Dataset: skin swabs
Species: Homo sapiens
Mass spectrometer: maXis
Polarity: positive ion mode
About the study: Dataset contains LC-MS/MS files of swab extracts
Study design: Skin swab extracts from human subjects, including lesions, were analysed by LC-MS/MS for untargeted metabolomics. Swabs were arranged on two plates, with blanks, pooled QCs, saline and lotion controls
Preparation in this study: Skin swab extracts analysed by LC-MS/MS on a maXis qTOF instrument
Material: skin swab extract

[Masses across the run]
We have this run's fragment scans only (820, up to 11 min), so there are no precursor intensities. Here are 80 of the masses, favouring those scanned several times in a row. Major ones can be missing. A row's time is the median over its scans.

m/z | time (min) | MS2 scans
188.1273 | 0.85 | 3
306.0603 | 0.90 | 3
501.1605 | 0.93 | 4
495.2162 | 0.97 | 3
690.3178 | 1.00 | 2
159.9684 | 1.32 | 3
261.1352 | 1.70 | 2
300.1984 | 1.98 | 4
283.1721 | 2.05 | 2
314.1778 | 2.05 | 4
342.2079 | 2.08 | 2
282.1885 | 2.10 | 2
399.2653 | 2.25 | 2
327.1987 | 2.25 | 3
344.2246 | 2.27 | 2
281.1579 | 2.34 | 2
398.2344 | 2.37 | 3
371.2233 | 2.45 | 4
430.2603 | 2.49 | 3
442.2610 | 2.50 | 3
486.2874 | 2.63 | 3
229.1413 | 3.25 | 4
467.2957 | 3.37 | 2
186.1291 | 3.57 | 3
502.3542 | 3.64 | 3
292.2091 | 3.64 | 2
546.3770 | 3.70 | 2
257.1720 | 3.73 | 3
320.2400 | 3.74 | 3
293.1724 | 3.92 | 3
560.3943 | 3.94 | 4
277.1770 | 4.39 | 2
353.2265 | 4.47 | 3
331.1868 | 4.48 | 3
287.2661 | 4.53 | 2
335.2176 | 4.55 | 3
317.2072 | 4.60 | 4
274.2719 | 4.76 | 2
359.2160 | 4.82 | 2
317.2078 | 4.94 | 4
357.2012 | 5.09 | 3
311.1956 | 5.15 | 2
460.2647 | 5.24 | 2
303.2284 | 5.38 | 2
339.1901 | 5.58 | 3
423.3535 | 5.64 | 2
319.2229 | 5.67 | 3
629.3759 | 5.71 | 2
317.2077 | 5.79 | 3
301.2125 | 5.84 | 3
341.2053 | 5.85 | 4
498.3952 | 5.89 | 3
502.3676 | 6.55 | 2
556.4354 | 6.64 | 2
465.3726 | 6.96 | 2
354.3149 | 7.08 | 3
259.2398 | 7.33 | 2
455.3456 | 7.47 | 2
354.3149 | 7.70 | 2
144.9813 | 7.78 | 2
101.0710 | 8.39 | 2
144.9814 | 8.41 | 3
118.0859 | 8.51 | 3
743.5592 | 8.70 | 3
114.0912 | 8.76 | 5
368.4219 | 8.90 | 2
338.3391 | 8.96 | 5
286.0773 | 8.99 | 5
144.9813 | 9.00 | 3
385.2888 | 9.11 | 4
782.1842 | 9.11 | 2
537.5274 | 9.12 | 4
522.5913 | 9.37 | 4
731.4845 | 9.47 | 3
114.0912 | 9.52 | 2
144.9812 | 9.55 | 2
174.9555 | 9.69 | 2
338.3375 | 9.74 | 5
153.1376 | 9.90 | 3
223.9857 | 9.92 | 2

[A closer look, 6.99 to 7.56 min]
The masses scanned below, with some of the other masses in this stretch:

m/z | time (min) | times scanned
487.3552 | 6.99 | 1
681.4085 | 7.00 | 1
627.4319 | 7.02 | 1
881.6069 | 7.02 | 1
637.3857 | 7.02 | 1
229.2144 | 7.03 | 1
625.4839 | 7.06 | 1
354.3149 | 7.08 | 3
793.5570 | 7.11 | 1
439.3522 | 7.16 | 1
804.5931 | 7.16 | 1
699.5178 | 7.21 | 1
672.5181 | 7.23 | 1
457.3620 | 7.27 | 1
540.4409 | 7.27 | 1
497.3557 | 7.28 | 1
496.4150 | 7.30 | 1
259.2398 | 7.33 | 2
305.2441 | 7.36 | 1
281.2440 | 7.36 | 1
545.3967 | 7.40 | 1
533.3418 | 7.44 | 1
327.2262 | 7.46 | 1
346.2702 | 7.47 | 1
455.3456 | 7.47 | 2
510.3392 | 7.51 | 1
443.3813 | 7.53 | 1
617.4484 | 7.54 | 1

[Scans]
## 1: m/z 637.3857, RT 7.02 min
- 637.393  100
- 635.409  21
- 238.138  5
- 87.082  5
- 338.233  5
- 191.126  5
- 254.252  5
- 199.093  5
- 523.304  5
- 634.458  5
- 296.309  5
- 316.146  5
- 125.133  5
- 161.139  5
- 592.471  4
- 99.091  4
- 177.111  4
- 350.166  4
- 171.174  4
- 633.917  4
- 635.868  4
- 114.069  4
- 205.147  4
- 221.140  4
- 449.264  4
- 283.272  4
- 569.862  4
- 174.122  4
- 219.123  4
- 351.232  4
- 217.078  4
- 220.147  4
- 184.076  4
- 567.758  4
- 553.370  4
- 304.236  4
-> By mass alone: 125.133 C9H17+, 99.091 C5H11N2+, 87.082 C5H11O+.

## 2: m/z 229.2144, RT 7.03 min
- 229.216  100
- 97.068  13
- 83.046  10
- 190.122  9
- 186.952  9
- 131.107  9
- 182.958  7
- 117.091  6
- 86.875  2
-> Ion formula probably C14H29O2+. A better scan would help confirm this.

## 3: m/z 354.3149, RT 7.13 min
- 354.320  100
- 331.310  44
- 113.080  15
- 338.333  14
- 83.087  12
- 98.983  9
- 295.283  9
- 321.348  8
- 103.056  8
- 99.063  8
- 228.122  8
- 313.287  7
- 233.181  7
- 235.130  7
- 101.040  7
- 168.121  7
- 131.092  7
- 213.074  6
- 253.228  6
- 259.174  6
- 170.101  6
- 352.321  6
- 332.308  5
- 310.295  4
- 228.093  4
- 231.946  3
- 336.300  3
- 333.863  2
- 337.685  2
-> By mass alone: 113.080 C4H9N4+, 83.087 C6H11+.

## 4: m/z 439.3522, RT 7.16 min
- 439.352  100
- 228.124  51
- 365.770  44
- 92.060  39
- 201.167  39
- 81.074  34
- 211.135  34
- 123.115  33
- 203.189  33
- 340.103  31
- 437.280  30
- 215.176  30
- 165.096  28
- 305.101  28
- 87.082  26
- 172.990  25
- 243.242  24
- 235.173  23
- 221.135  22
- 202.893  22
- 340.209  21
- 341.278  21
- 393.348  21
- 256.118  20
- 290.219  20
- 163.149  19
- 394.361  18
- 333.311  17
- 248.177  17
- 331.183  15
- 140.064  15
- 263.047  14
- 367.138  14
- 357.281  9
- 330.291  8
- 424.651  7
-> Ion formula probably C30H47O2+. A better scan would help confirm this. Much of the strong signal is not assigned to this ion.

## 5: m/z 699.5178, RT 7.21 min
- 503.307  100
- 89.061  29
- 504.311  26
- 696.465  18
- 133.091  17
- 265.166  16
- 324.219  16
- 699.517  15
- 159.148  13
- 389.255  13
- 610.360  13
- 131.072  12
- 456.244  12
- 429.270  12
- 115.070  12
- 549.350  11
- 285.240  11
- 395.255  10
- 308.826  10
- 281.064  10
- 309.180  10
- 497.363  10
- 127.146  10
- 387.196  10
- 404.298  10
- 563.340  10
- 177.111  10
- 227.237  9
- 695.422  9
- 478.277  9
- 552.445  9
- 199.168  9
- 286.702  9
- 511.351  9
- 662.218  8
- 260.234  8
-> Ion formula probably C36H75O12+. Another ion of the same compound would help confirm this.

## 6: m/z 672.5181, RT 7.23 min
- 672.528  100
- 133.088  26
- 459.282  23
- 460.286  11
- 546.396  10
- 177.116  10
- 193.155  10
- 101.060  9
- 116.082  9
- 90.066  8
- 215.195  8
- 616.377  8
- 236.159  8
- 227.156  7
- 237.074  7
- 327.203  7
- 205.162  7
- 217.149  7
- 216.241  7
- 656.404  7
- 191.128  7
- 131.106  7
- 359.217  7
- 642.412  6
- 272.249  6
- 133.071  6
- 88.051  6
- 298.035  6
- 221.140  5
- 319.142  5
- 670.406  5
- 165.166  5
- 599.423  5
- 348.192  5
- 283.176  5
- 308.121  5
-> Ion formula probably C34H74NO11+. A better scan would help confirm this.

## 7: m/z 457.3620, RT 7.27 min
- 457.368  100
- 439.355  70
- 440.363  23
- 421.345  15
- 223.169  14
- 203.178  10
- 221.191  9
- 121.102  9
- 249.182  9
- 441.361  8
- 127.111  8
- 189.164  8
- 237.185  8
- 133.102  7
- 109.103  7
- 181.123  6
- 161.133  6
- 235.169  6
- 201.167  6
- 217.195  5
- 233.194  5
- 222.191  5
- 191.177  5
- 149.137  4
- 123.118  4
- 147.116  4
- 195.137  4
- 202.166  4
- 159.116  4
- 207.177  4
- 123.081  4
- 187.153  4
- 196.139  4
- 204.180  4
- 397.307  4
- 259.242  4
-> Composition C30H49O3+; not identified further. A better scan would help confirm this.
Chance of each structure for C30H48O3 [M+H]+:
Isomangiferolic acid, CC(=CCCC(C)C1CCC2(C)C3CCC4C(C)(C)C(O)CCC45CC35CCC12C)C(=O)O: 0.07
C=C(C)C1CCC2(C)C(CCC3C4C5OCC4(CCC5(C)C)CCC32C)C1(C)CCC(=O)O: 0.04
none of these: 0.89

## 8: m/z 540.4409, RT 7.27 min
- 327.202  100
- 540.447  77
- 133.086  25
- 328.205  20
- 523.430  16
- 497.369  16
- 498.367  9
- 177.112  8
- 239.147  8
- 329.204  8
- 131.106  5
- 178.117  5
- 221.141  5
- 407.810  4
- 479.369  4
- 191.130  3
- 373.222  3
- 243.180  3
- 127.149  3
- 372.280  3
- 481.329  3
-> Ion formula probably C35H58NO3+. Much of the strong signal is not assigned to this ion.

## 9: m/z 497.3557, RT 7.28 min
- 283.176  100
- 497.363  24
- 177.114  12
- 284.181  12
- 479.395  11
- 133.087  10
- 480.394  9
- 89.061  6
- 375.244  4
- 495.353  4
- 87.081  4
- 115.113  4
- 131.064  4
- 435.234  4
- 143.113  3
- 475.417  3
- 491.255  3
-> Ion formula probably C30H50NaO4+. Another ion of the same compound would help confirm this. Much of the strong signal is not assigned to this ion.

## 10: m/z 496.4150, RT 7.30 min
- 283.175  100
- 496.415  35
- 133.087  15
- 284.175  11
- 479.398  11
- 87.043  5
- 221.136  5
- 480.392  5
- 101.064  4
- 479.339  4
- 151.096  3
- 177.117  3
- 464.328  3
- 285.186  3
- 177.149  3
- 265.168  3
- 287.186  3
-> C26H58NO7+; most likely C26H54O7 as [M+NH4]+. No structure assigned. A better scan would help confirm this.
Chance of each structure for C26H54O7 [M+NH4]+:
3,6,9,12,15,18-Hexaoxadotriacontan-1-ol, CCCCCCCCCCCCCCOCCOCCOCCOCCOCCOCCO: 0.23
CCCCCCCCCCCCC(C)OCCOCCOCCOCCOCCOCCO (in silico): 0.04
none of these: 0.73

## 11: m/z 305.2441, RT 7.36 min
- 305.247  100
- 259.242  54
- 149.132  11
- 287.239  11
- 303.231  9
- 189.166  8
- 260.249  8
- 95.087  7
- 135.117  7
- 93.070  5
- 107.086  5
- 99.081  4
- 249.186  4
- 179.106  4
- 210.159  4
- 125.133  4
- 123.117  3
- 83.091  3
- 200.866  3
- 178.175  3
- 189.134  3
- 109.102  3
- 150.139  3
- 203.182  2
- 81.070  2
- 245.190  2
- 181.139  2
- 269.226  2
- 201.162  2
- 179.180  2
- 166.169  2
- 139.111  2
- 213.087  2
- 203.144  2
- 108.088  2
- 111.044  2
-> C20H33O2+; most likely C20H32O2 as [M+H]+. No structure assigned. A better scan would help confirm this.

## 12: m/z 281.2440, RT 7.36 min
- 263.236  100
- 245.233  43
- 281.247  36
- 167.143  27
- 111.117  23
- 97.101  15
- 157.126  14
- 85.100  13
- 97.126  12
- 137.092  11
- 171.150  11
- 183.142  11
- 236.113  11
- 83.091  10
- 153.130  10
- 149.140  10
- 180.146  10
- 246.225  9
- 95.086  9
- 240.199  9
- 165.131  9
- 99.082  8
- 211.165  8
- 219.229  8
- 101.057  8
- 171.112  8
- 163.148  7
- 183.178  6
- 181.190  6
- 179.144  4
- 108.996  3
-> Composition C18H33O2+; not identified further. A better scan would help confirm this.

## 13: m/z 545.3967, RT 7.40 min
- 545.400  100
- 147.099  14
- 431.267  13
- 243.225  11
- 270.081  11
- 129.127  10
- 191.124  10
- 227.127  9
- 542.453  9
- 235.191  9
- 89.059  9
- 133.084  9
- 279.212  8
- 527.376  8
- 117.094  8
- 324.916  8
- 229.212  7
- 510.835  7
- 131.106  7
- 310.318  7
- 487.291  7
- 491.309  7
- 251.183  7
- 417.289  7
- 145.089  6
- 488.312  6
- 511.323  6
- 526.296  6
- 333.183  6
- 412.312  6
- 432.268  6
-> Ion formula probably C28H58NaO8+. Another ion of the same compound would help confirm this.

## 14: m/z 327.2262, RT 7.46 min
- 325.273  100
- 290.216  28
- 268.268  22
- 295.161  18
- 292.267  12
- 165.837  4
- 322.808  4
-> Ion formula probably C20H32NaO2+. Another ion of the same compound would help confirm this. Much of the strong signal is not assigned to this ion.

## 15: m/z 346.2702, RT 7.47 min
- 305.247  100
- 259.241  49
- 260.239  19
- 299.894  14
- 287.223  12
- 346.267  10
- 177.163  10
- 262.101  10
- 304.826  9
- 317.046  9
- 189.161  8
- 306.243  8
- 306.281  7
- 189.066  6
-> Ion formula probably C22H36NO2+.

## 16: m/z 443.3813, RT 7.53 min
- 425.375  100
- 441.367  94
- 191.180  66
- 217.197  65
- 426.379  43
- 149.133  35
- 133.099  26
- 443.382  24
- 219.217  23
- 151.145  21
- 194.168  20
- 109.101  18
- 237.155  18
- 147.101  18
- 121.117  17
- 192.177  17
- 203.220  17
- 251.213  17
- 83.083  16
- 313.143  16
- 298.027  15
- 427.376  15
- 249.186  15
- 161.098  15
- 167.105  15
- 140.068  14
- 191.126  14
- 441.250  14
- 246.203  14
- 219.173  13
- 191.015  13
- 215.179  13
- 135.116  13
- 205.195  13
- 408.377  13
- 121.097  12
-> Ion formula probably C30H49O2+. What was isolated is the M+2 isotope of that ion.

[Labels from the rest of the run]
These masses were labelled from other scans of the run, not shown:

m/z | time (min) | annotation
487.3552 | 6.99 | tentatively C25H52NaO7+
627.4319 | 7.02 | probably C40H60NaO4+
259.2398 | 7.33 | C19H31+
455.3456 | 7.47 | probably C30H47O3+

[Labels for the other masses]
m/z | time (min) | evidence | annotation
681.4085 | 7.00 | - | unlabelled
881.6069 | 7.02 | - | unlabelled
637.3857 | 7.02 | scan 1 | unlabelled
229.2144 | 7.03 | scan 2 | tentatively C14H29O2+
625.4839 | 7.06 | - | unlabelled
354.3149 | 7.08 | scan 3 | unlabelled
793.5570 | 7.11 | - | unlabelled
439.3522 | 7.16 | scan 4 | tentatively C30H47O2+ (the spectrum may be mixed)
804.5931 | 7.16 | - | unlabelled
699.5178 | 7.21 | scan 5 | tentatively C36H75O12+
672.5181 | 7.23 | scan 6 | tentatively C34H74NO11+
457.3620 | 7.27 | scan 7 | probably C30H49O3+
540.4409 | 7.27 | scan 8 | tentatively C35H58NO3+ (the spectrum may be mixed)
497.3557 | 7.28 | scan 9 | tentatively C30H50NaO4+ (the spectrum may be mixed)
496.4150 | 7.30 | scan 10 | probably C26H54O7 [M+NH4]+
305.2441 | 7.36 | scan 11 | probably C20H32O2 [M+H]+
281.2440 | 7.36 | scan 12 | probably C18H33O2+
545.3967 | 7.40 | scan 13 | tentatively C28H58NaO8+
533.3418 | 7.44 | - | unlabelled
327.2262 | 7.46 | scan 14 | tentatively C20H32NaO2+ (the spectrum may be mixed)
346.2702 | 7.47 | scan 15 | tentatively C22H36NO2+
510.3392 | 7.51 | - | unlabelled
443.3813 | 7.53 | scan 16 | perhaps an isotope peak of C30H49O2+
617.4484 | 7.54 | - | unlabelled